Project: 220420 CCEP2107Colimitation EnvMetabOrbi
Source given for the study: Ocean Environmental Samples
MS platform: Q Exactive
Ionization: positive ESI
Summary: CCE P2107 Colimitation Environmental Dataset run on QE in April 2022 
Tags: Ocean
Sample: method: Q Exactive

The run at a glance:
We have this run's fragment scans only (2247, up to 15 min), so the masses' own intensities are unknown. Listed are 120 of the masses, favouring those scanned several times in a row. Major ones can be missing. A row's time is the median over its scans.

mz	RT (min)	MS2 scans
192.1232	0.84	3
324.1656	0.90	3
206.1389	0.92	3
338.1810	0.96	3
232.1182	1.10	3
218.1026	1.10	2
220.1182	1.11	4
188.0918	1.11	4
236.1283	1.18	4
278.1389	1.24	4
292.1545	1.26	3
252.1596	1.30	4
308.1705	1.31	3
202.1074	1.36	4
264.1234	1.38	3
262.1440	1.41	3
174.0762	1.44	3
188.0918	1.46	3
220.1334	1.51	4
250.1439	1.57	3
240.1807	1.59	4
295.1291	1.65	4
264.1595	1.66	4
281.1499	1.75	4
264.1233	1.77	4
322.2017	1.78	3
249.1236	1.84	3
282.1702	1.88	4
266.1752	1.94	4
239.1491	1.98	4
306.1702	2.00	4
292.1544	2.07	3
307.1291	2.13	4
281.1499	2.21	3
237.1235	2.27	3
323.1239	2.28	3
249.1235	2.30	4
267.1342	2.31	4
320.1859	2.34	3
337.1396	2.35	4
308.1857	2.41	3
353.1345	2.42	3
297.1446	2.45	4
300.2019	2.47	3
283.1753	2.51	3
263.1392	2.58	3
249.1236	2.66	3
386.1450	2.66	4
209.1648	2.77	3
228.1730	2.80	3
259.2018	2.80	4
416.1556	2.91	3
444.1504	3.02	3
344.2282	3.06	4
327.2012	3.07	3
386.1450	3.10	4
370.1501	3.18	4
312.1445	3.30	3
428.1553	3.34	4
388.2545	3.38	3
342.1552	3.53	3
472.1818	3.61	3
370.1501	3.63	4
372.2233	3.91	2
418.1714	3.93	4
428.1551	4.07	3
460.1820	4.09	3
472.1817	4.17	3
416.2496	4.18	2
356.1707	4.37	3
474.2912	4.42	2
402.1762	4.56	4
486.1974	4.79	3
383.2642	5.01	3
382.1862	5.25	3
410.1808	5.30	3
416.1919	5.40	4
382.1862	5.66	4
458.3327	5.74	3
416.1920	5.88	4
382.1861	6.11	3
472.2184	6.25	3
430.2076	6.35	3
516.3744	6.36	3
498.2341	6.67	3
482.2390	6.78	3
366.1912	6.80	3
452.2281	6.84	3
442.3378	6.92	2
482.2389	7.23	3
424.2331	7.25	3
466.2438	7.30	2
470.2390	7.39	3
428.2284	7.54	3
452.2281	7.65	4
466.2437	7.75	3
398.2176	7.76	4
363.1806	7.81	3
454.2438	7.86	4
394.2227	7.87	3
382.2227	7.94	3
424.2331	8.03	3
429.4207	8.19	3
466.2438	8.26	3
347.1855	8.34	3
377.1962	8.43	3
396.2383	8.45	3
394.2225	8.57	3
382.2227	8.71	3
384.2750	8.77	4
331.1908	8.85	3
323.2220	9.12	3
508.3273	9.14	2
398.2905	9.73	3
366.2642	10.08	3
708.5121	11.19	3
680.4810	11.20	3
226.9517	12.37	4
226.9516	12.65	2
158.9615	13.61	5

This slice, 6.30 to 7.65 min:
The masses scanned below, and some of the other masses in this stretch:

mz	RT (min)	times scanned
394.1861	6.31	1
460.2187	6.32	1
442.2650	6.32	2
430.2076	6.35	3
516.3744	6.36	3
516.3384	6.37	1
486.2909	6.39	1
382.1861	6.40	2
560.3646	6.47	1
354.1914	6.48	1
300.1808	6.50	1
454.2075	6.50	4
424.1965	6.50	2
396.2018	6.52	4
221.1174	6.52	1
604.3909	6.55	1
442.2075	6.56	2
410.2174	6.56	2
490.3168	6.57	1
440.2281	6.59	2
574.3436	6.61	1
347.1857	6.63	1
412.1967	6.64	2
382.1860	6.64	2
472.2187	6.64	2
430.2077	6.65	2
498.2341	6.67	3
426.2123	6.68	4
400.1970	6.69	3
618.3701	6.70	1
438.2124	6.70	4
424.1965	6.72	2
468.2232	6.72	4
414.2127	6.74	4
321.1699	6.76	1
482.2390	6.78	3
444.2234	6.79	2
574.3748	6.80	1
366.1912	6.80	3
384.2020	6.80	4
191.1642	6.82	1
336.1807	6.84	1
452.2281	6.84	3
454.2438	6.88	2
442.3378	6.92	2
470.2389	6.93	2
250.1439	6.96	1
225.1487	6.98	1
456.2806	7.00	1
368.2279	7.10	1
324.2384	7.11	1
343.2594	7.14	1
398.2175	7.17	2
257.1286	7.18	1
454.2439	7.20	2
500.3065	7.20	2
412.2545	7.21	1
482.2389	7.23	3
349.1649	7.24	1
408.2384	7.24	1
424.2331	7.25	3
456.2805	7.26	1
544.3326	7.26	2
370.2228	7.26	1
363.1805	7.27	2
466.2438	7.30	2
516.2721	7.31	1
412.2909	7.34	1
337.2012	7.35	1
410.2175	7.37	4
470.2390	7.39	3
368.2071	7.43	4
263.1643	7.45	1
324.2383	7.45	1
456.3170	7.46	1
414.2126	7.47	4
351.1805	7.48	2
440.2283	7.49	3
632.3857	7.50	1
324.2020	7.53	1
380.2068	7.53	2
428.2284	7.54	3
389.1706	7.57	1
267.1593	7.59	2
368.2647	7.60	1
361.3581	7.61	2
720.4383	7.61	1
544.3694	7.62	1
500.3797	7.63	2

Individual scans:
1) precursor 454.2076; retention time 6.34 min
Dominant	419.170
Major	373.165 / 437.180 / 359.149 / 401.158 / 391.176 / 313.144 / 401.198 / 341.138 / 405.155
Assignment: Ion C22H32NO9+, likely [M+NH4]+ of C22H28O9; structure open.
Fragment ions:
419.170 C22H27O8+ loss of H2O + NH3
405.155 C21H25O8+
391.176 C21H27O7+ loss of CH5NO2
373.165 C21H25O6+
359.149 C20H23O6+
341.138 C20H21O5+
313.144 C19H21O4+

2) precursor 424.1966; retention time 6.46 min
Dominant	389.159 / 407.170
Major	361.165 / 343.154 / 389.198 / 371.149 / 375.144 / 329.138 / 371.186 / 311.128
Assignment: Ion C21H30NO8+, likely [M+NH4]+ of C21H26O8; structure open.
Fragment ions:
407.170 C21H27O8+ loss of NH3
389.159 C21H25O7+ loss of H2O + NH3
375.144 C20H23O7+
371.149 C21H23O6+ loss of 2 H2O + NH3
361.165 C20H25O6+ loss of CH5NO2
343.154 C20H23O5+
329.138 C19H21O5+
311.128 C19H19O4+

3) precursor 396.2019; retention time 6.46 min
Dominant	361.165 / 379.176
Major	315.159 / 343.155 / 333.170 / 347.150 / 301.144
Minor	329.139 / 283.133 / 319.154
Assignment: Ion C20H30NO7+, likely [M+NH4]+ of C20H26O7; structure open.
Fragment ions:
379.176 C20H27O7+ loss of NH3
361.165 C20H25O6+ loss of H2O + NH3
347.150 C19H23O6+
343.155 C20H23O5+ loss of 2 H2O + NH3
333.170 C19H25O5+ loss of CH5NO2
329.139 C19H21O5+
319.154 C18H23O5+ loss of C2H7NO2
315.159 C19H23O4+
301.144 C18H21O4+
283.133 C18H19O3+

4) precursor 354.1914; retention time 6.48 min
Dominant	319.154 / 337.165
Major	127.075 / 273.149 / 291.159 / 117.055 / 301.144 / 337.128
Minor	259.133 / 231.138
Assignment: Ion C18H28NO6+, likely [M+NH4]+ of C18H24O6; structure open.
Fragment ions:
337.165 C18H25O6+ loss of NH3
319.154 C18H23O5+ loss of H2O + NH3
301.144 C18H21O4+ loss of 2 H2O + NH3
291.159 C17H23O4+ loss of CH5NO2
273.149 C17H21O3+
259.133 C16H19O3+
231.138 C15H19O2+
127.075 C7H11O2+
117.055 C5H9O3+

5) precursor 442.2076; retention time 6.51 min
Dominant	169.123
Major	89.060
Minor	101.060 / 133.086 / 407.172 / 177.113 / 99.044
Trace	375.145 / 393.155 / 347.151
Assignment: Ion C21H32NO9+, likely [M+NH4]+ of C21H28O9; structure open.
Fragment ions:
393.155 C20H25O8+
375.145 C20H23O7+
177.113 C8H17O4+
169.123 C10H17O2+
133.086 C6H13O3+
101.060 C5H9O2+
99.044 C5H7O2+
89.060 C4H9O2+

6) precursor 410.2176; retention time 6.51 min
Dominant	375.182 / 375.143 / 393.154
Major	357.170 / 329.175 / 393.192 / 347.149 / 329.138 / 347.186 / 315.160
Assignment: Ion C21H32NO7+, likely [M+NH4]+ of C21H28O7; structure open.
Fragment ions:
375.182 C21H27O6+ loss of H2O + NH3
357.170 C21H25O5+ loss of 2 H2O + NH3
347.186 C20H27O5+ loss of CH5NO2
347.149 C19H23O6+
329.175 C20H25O4+
329.138 C19H21O5+
315.160 C19H23O4+

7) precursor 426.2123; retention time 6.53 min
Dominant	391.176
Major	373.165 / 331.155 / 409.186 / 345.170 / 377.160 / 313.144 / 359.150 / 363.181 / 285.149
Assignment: Ion C21H32NO8+, likely [M+NH4]+ of C21H28O8; structure open.
Fragment ions:
409.186 C21H29O8+ loss of NH3
391.176 C21H27O7+ loss of H2O + NH3
377.160 C20H25O7+
373.165 C21H25O6+ loss of 2 H2O + NH3
363.181 C20H27O6+ loss of CH5NO2
359.150 C20H23O6+
345.170 C20H25O5+
331.155 C19H23O5+
313.144 C19H21O4+
285.149 C18H21O3+

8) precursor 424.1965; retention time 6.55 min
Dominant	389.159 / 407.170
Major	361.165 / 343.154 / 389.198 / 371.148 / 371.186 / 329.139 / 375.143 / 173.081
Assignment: Ion C21H30NO8+, likely [M+NH4]+ of C21H26O8; structure open.
Fragment ions:
407.170 C21H27O8+ loss of NH3
389.159 C21H25O7+ loss of H2O + NH3
371.148 C21H23O6+ loss of 2 H2O + NH3
361.165 C20H25O6+ loss of CH5NO2
343.154 C20H23O5+
329.139 C19H21O5+
173.081 C8H13O4+

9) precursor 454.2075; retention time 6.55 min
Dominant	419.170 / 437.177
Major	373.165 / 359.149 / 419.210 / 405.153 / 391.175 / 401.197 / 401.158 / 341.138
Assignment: Ion C22H32NO9+, likely [M+NH4]+ of C22H28O9; structure open.
Fragment ions:
419.170 C22H27O8+ loss of H2O + NH3
391.175 C21H27O7+ loss of CH5NO2
373.165 C21H25O6+
359.149 C20H23O6+
341.138 C20H21O5+

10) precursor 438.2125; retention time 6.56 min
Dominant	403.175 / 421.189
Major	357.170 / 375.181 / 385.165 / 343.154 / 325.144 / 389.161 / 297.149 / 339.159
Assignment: Ion C22H32NO8+, likely [M+NH4]+ of C22H28O8; structure open.
Fragment ions:
403.175 C22H27O7+ loss of H2O + NH3
385.165 C22H25O6+ loss of 2 H2O + NH3
375.181 C21H27O6+ loss of CH5NO2
357.170 C21H25O5+
343.154 C20H23O5+
339.159 C21H23O4+
325.144 C20H21O4+
297.149 C19H21O3+

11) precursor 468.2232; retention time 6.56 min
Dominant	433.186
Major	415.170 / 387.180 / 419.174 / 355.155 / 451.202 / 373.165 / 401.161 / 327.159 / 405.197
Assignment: Ion C23H34NO9+, likely [M+NH4]+ of C23H30O9; structure open.
Fragment ions:
433.186 C23H29O8+ loss of H2O + NH3
401.161 C22H25O7+
387.180 C22H27O6+
373.165 C21H25O6+
355.155 C21H23O5+
327.159 C20H23O4+

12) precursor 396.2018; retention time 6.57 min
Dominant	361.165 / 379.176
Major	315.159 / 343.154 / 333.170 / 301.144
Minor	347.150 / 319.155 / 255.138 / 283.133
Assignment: Ion C20H30NO7+, likely [M+NH4]+ of C20H26O7; structure open.
Fragment ions:
379.176 C20H27O7+ loss of NH3
361.165 C20H25O6+ loss of H2O + NH3
347.150 C19H23O6+
343.154 C20H23O5+ loss of 2 H2O + NH3
333.170 C19H25O5+ loss of CH5NO2
319.155 C18H23O5+ loss of C2H7NO2
315.159 C19H23O4+
301.144 C18H21O4+
283.133 C18H19O3+
255.138 C17H19O2+

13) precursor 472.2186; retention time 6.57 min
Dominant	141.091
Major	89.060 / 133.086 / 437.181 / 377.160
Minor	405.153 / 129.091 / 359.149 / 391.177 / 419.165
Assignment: Ion C22H34NO10+, likely [M+NH4]+ of C22H30O10; structure open.
Fragment ions:
437.181 C22H29O9+ loss of H2O + NH3
391.177 C21H27O7+
377.160 C20H25O7+
359.149 C20H23O6+
141.091 C8H13O2+
133.086 C6H13O3+
129.091 C7H13O2+
89.060 C4H9O2+

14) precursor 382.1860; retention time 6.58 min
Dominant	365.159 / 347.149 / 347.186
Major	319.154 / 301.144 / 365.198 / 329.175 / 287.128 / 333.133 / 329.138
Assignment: Ion C19H28NO7+, likely [M+NH4]+ of C19H24O7; structure open.
Fragment ions:
365.159 C19H25O7+ loss of NH3
347.149 C19H23O6+ loss of H2O + NH3
333.133 C18H21O6+
329.138 C19H21O5+ loss of 2 H2O + NH3
319.154 C18H23O5+ loss of CH5NO2
301.144 C18H21O4+
287.128 C17H19O4+

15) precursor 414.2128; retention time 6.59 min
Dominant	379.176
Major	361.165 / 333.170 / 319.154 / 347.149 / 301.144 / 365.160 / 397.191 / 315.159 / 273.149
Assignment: Ion C20H32NO8+, likely [M+NH4]+ of C20H28O8; structure open.
Fragment ions:
379.176 C20H27O7+ loss of H2O + NH3
365.160 C19H25O7+
361.165 C20H25O6+ loss of 2 H2O + NH3
347.149 C19H23O6+
333.170 C19H25O5+
319.154 C18H23O5+
315.159 C19H23O4+
301.144 C18H21O4+
273.149 C17H21O3+

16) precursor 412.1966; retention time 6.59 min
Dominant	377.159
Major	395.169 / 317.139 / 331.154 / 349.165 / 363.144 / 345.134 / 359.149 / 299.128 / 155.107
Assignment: Ion C20H30NO8+, likely [M+NH4]+ of C20H26O8; structure open.
Fragment ions:
377.159 C20H25O7+ loss of H2O + NH3
363.144 C19H23O7+
359.149 C20H23O6+ loss of 2 H2O + NH3
349.165 C19H25O6+ loss of CH5NO2
345.134 C19H21O6+
331.154 C19H23O5+
317.139 C18H21O5+
299.128 C18H19O4+
155.107 C9H15O2+

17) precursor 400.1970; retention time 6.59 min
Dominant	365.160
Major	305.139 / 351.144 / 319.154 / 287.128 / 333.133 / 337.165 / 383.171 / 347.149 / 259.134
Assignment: Ion C19H30NO8+, likely [M+NH4]+ of C19H26O8; structure open.
Fragment ions:
383.171 C19H27O8+ loss of NH3
365.160 C19H25O7+ loss of H2O + NH3
351.144 C18H23O7+
347.149 C19H23O6+ loss of 2 H2O + NH3
337.165 C18H25O6+ loss of CH5NO2
333.133 C18H21O6+
319.154 C18H23O5+
305.139 C17H21O5+
287.128 C17H19O4+
259.134 C16H19O3+

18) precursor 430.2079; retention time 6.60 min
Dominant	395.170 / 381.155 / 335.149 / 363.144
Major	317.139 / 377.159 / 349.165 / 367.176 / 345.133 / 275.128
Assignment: Ion C20H32NO9+, likely [M+NH4]+ of C20H28O9; structure open.
Fragment ions:
395.170 C20H27O8+ loss of H2O + NH3
381.155 C19H25O8+
377.159 C20H25O7+ loss of 2 H2O + NH3
367.176 C19H27O7+ loss of CH5NO2
363.144 C19H23O7+
349.165 C19H25O6+
345.133 C19H21O6+
335.149 C18H23O6+
317.139 C18H21O5+

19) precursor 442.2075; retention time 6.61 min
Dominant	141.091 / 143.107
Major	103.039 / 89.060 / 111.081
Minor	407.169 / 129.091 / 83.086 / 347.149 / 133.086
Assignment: Ion C21H32NO9+, likely [M+NH4]+ of C21H28O9; structure open.
Fragment ions:
347.149 C19H23O6+
143.107 C8H15O2+
141.091 C8H13O2+
133.086 C6H13O3+
129.091 C7H13O2+
111.081 C7H11O+
103.039 C4H7O3+
89.060 C4H9O2+
83.086 C6H11+

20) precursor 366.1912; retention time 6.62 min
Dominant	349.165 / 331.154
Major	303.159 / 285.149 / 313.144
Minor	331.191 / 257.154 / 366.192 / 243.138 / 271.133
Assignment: Ion formula C19H28NO6+; adduct and structure open.
Fragment ions:
366.192 C19H28NO6+ (precursor)
349.165 C19H25O6+ loss of NH3
331.154 C19H23O5+ loss of H2O + NH3
313.144 C19H21O4+ loss of 2 H2O + NH3
303.159 C18H23O4+ loss of CH5NO2
285.149 C18H21O3+
271.133 C17H19O3+
257.154 C17H21O2+
243.138 C16H19O2+

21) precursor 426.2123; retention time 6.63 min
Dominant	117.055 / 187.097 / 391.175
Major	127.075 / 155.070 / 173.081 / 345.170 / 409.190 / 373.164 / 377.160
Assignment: Ion C21H32NO8+, likely [M+NH4]+ of C21H28O8; structure open.
Fragment ions:
391.175 C21H27O7+ loss of H2O + NH3
377.160 C20H25O7+
373.164 C21H25O6+ loss of 2 H2O + NH3
345.170 C20H25O5+
187.097 C9H15O4+
173.081 C8H13O4+
155.070 C8H11O3+
127.075 C7H11O2+
117.055 C5H9O3+

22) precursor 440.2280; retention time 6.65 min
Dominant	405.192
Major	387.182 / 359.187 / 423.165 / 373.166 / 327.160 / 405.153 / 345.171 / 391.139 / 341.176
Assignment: Ion C22H34NO8+, likely [M+NH4]+ of C22H30O8; structure open.
Fragment ions:
405.192 C22H29O7+ loss of H2O + NH3
387.182 C22H27O6+ loss of 2 H2O + NH3
373.166 C21H25O6+
359.187 C21H27O5+
345.171 C20H25O5+
341.176 C21H25O4+
327.160 C20H23O4+

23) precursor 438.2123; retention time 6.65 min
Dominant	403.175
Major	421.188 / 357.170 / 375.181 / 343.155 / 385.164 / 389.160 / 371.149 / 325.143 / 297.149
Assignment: Ion C22H32NO8+, likely [M+NH4]+ of C22H28O8; structure open.
Fragment ions:
403.175 C22H27O7+ loss of H2O + NH3
389.160 C21H25O7+
385.164 C22H25O6+ loss of 2 H2O + NH3
375.181 C21H27O6+ loss of CH5NO2
371.149 C21H23O6+
357.170 C21H25O5+
343.155 C20H23O5+
325.143 C20H21O4+
297.149 C19H21O3+

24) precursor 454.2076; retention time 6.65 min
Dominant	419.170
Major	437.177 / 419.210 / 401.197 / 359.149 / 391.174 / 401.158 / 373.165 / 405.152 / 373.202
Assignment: Ion C22H32NO9+, likely [M+NH4]+ of C22H28O9; structure open.
Fragment ions:
419.170 C22H27O8+ loss of H2O + NH3
373.165 C21H25O6+
359.149 C20H23O6+

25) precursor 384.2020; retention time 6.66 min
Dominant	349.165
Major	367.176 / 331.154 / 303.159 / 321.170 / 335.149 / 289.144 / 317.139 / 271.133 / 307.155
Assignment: Ion C19H30NO7+, likely [M+NH4]+ of C19H26O7; structure open.
Fragment ions:
367.176 C19H27O7+ loss of NH3
349.165 C19H25O6+ loss of H2O + NH3
335.149 C18H23O6+
331.154 C19H23O5+ loss of 2 H2O + NH3
321.170 C18H25O5+ loss of CH5NO2
317.139 C18H21O5+
307.155 C17H23O5+ loss of C2H7NO2
303.159 C18H23O4+
289.144 C17H21O4+
271.133 C17H19O3+

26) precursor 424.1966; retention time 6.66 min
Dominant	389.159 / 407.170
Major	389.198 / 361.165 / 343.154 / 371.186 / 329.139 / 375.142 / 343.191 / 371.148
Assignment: Ion C21H30NO8+, likely [M+NH4]+ of C21H26O8; structure open.
Fragment ions:
407.170 C21H27O8+ loss of NH3
389.159 C21H25O7+ loss of H2O + NH3
371.148 C21H23O6+ loss of 2 H2O + NH3
361.165 C20H25O6+ loss of CH5NO2
343.154 C20H23O5+
329.139 C19H21O5+

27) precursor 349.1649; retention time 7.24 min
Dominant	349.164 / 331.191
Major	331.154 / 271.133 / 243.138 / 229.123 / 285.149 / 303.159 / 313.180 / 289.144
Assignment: Ion formula C19H25O6+; adduct and structure open.
Fragment ions:
349.164 C19H25O6+ (precursor)
331.154 C19H23O5+ loss of H2O
303.159 C18H23O4+ loss of CH2O2
289.144 C17H21O4+ loss of C2H4O2
285.149 C18H21O3+ loss of CH2O2 + H2O
271.133 C17H19O3+ loss of C2H6O3
243.138 C16H19O2+
229.123 C15H17O2+

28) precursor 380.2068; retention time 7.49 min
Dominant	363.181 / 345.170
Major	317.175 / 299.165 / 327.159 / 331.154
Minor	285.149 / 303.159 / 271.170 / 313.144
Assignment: Ion C20H30NO6+, likely [M+NH4]+ of C20H26O6; structure open.
Fragment ions:
363.181 C20H27O6+ loss of NH3
345.170 C20H25O5+ loss of H2O + NH3
331.154 C19H23O5+
327.159 C20H23O4+ loss of 2 H2O + NH3
317.175 C19H25O4+ loss of CH5NO2
313.144 C19H21O4+
303.159 C18H23O4+ loss of C2H7NO2
299.165 C19H23O3+
285.149 C18H21O3+
271.170 C18H23O2+

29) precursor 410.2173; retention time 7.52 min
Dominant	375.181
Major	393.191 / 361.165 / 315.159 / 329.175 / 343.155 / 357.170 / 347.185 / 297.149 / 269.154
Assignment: Ion C21H32NO7+, likely [M+NH4]+ of C21H28O7; structure open.
Fragment ions:
393.191 C21H29O7+ loss of NH3
375.181 C21H27O6+ loss of H2O + NH3
361.165 C20H25O6+
357.170 C21H25O5+ loss of 2 H2O + NH3
347.185 C20H27O5+ loss of CH5NO2
343.155 C20H23O5+
329.175 C20H25O4+
315.159 C19H23O4+
297.149 C19H21O3+
269.154 C18H21O2+

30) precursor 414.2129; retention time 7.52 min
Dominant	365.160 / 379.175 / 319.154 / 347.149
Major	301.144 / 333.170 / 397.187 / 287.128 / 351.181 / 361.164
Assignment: Ion C20H32NO8+, likely [M+NH4]+ of C20H28O8; structure open.
Fragment ions:
397.187 C20H29O8+ loss of NH3
379.175 C20H27O7+ loss of H2O + NH3
365.160 C19H25O7+
361.164 C20H25O6+ loss of 2 H2O + NH3
351.181 C19H27O6+ loss of CH5NO2
347.149 C19H23O6+
333.170 C19H25O5+
319.154 C18H23O5+
301.144 C18H21O4+
287.128 C17H19O4+

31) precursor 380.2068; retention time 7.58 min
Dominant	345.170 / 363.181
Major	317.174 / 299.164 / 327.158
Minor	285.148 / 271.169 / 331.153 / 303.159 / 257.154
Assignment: Ion C20H30NO6+, likely [M+NH4]+ of C20H26O6; structure open.
Fragment ions:
363.181 C20H27O6+ loss of NH3
345.170 C20H25O5+ loss of H2O + NH3
317.174 C19H25O4+ loss of CH5NO2
303.159 C18H23O4+ loss of C2H7NO2
299.164 C19H23O3+
285.148 C18H21O3+
271.169 C18H23O2+
257.154 C17H21O2+

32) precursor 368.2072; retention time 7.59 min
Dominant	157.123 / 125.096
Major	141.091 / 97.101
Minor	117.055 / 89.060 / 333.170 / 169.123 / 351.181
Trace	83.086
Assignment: Ion C19H30NO6+, likely [M+NH4]+ of C19H26O6; structure open.
Fragment ions:
351.181 C19H27O6+ loss of NH3
333.170 C19H25O5+ loss of H2O + NH3
169.123 C10H17O2+
157.123 C9H17O2+
141.091 C8H13O2+
125.096 C8H13O+
117.055 C5H9O3+
97.101 C7H13+
89.060 C4H9O2+
83.086 C6H11+

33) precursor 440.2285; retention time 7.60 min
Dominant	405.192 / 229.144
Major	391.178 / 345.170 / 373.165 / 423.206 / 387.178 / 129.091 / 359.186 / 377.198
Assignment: Ion formula C22H34NO8+; adduct and structure open.
Fragment ions:
405.192 C22H29O7+ loss of H2O + NH3
373.165 C21H25O6+
359.186 C21H27O5+
345.170 C20H25O5+
229.144 C12H21O4+
129.091 C7H13O2+

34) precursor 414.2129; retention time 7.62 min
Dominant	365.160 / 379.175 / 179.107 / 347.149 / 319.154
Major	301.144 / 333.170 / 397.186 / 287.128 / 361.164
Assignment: Ion C20H32NO8+, likely [M+NH4]+ of C20H28O8; structure open.
Fragment ions:
397.186 C20H29O8+ loss of NH3
379.175 C20H27O7+ loss of H2O + NH3
365.160 C19H25O7+
361.164 C20H25O6+ loss of 2 H2O + NH3
347.149 C19H23O6+
333.170 C19H25O5+
319.154 C18H23O5+
301.144 C18H21O4+
287.128 C17H19O4+
179.107 C11H15O2+

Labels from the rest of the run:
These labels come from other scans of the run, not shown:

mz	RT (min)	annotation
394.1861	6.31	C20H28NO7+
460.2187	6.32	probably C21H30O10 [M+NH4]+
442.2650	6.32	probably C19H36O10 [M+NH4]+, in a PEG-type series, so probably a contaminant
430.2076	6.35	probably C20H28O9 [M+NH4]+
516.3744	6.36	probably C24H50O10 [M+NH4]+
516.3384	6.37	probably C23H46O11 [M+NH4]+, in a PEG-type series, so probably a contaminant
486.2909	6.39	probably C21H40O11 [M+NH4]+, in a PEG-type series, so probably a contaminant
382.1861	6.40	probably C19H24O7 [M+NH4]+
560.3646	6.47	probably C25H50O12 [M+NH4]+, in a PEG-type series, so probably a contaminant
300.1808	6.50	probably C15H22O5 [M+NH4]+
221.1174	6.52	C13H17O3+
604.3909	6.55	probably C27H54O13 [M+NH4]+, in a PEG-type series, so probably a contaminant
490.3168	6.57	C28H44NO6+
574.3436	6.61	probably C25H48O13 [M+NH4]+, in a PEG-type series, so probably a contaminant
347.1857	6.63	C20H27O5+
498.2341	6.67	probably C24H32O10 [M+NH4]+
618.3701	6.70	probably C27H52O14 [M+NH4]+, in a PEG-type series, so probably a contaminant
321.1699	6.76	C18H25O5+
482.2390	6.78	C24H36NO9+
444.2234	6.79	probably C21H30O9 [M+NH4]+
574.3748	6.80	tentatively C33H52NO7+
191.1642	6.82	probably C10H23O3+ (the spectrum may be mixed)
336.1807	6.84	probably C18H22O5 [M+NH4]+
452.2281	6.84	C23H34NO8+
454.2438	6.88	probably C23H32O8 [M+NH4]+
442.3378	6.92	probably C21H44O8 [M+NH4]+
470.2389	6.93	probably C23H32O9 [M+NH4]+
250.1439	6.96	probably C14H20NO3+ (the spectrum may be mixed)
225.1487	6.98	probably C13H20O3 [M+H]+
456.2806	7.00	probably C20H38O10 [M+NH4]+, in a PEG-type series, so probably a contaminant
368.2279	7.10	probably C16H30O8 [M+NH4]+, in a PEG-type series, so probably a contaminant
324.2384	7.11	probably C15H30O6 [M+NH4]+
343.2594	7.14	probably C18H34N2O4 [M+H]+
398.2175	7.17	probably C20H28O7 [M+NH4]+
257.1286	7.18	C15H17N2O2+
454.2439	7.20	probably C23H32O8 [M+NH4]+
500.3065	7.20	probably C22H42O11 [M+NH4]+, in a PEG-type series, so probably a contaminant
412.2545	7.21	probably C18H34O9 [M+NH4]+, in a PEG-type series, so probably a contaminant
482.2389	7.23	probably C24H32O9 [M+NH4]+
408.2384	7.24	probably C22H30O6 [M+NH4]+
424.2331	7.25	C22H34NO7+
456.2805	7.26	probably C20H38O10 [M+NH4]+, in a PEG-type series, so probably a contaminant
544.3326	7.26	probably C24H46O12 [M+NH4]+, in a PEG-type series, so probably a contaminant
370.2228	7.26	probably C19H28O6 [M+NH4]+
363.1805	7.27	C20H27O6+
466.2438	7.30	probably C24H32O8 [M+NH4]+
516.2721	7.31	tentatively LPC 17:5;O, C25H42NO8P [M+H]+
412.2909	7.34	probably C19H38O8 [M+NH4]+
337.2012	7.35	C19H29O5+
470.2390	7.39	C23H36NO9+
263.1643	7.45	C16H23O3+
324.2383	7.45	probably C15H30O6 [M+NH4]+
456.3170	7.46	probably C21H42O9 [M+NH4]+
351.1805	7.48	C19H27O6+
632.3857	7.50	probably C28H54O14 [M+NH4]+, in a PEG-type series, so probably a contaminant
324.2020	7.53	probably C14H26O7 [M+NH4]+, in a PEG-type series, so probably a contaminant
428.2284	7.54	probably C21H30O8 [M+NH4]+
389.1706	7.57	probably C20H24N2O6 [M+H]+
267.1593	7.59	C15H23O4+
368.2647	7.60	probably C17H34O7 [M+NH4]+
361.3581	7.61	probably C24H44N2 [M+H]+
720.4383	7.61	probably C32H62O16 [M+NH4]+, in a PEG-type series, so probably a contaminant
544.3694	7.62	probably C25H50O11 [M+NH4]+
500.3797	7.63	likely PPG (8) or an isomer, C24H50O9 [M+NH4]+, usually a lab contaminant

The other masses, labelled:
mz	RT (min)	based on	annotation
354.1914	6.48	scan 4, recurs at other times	probably C18H24O6 [M+NH4]+ (perhaps background, or a peak's tail)
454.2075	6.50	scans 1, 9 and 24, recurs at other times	probably C22H28O9 [M+NH4]+ (perhaps background, or a peak's tail)
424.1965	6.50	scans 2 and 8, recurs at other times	probably C21H26O8 [M+NH4]+ (perhaps background, or a peak's tail)
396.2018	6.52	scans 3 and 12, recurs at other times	probably C20H26O7 [M+NH4]+ (perhaps background, or a peak's tail)
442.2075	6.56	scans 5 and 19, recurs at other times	probably C21H28O9 [M+NH4]+ (perhaps background, or a peak's tail)
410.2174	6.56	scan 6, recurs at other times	probably C21H28O7 [M+NH4]+ (perhaps background, or a peak's tail)
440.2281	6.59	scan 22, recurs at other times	probably C22H30O8 [M+NH4]+ (perhaps background, or a peak's tail)
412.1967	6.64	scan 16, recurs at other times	probably C20H26O8 [M+NH4]+ (perhaps background, or a peak's tail)
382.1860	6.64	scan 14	probably C19H24O7 [M+NH4]+
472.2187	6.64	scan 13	probably C22H30O10 [M+NH4]+
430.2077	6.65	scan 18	probably C20H28O9 [M+NH4]+
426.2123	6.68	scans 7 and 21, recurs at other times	probably C21H28O8 [M+NH4]+ (perhaps background, or a peak's tail)
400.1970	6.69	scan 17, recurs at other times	probably C19H26O8 [M+NH4]+ (perhaps background, or a peak's tail)
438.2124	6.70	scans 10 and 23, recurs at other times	probably C22H28O8 [M+NH4]+ (perhaps background, or a peak's tail)
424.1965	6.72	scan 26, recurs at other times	probably C21H26O8 [M+NH4]+ (perhaps background, or a peak's tail)
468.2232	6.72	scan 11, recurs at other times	probably C23H30O9 [M+NH4]+ (perhaps background, or a peak's tail)
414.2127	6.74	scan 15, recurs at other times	probably C20H28O8 [M+NH4]+ (perhaps background, or a peak's tail)
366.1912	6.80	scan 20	C19H28NO6+
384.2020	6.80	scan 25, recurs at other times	probably C19H26O7 [M+NH4]+ (perhaps background, or a peak's tail)
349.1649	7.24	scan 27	C19H25O6+
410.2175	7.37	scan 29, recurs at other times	probably C21H28O7 [M+NH4]+ (perhaps background, or a peak's tail)
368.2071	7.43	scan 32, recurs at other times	probably C19H26O6 [M+NH4]+ (perhaps background, or a peak's tail)
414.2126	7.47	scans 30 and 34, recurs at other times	probably C20H28O8 [M+NH4]+ (perhaps background, or a peak's tail)
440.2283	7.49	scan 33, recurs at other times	C22H34NO8+ (perhaps background, or a peak's tail)
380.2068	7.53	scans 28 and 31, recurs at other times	probably C20H26O6 [M+NH4]+ (perhaps background, or a peak's tail)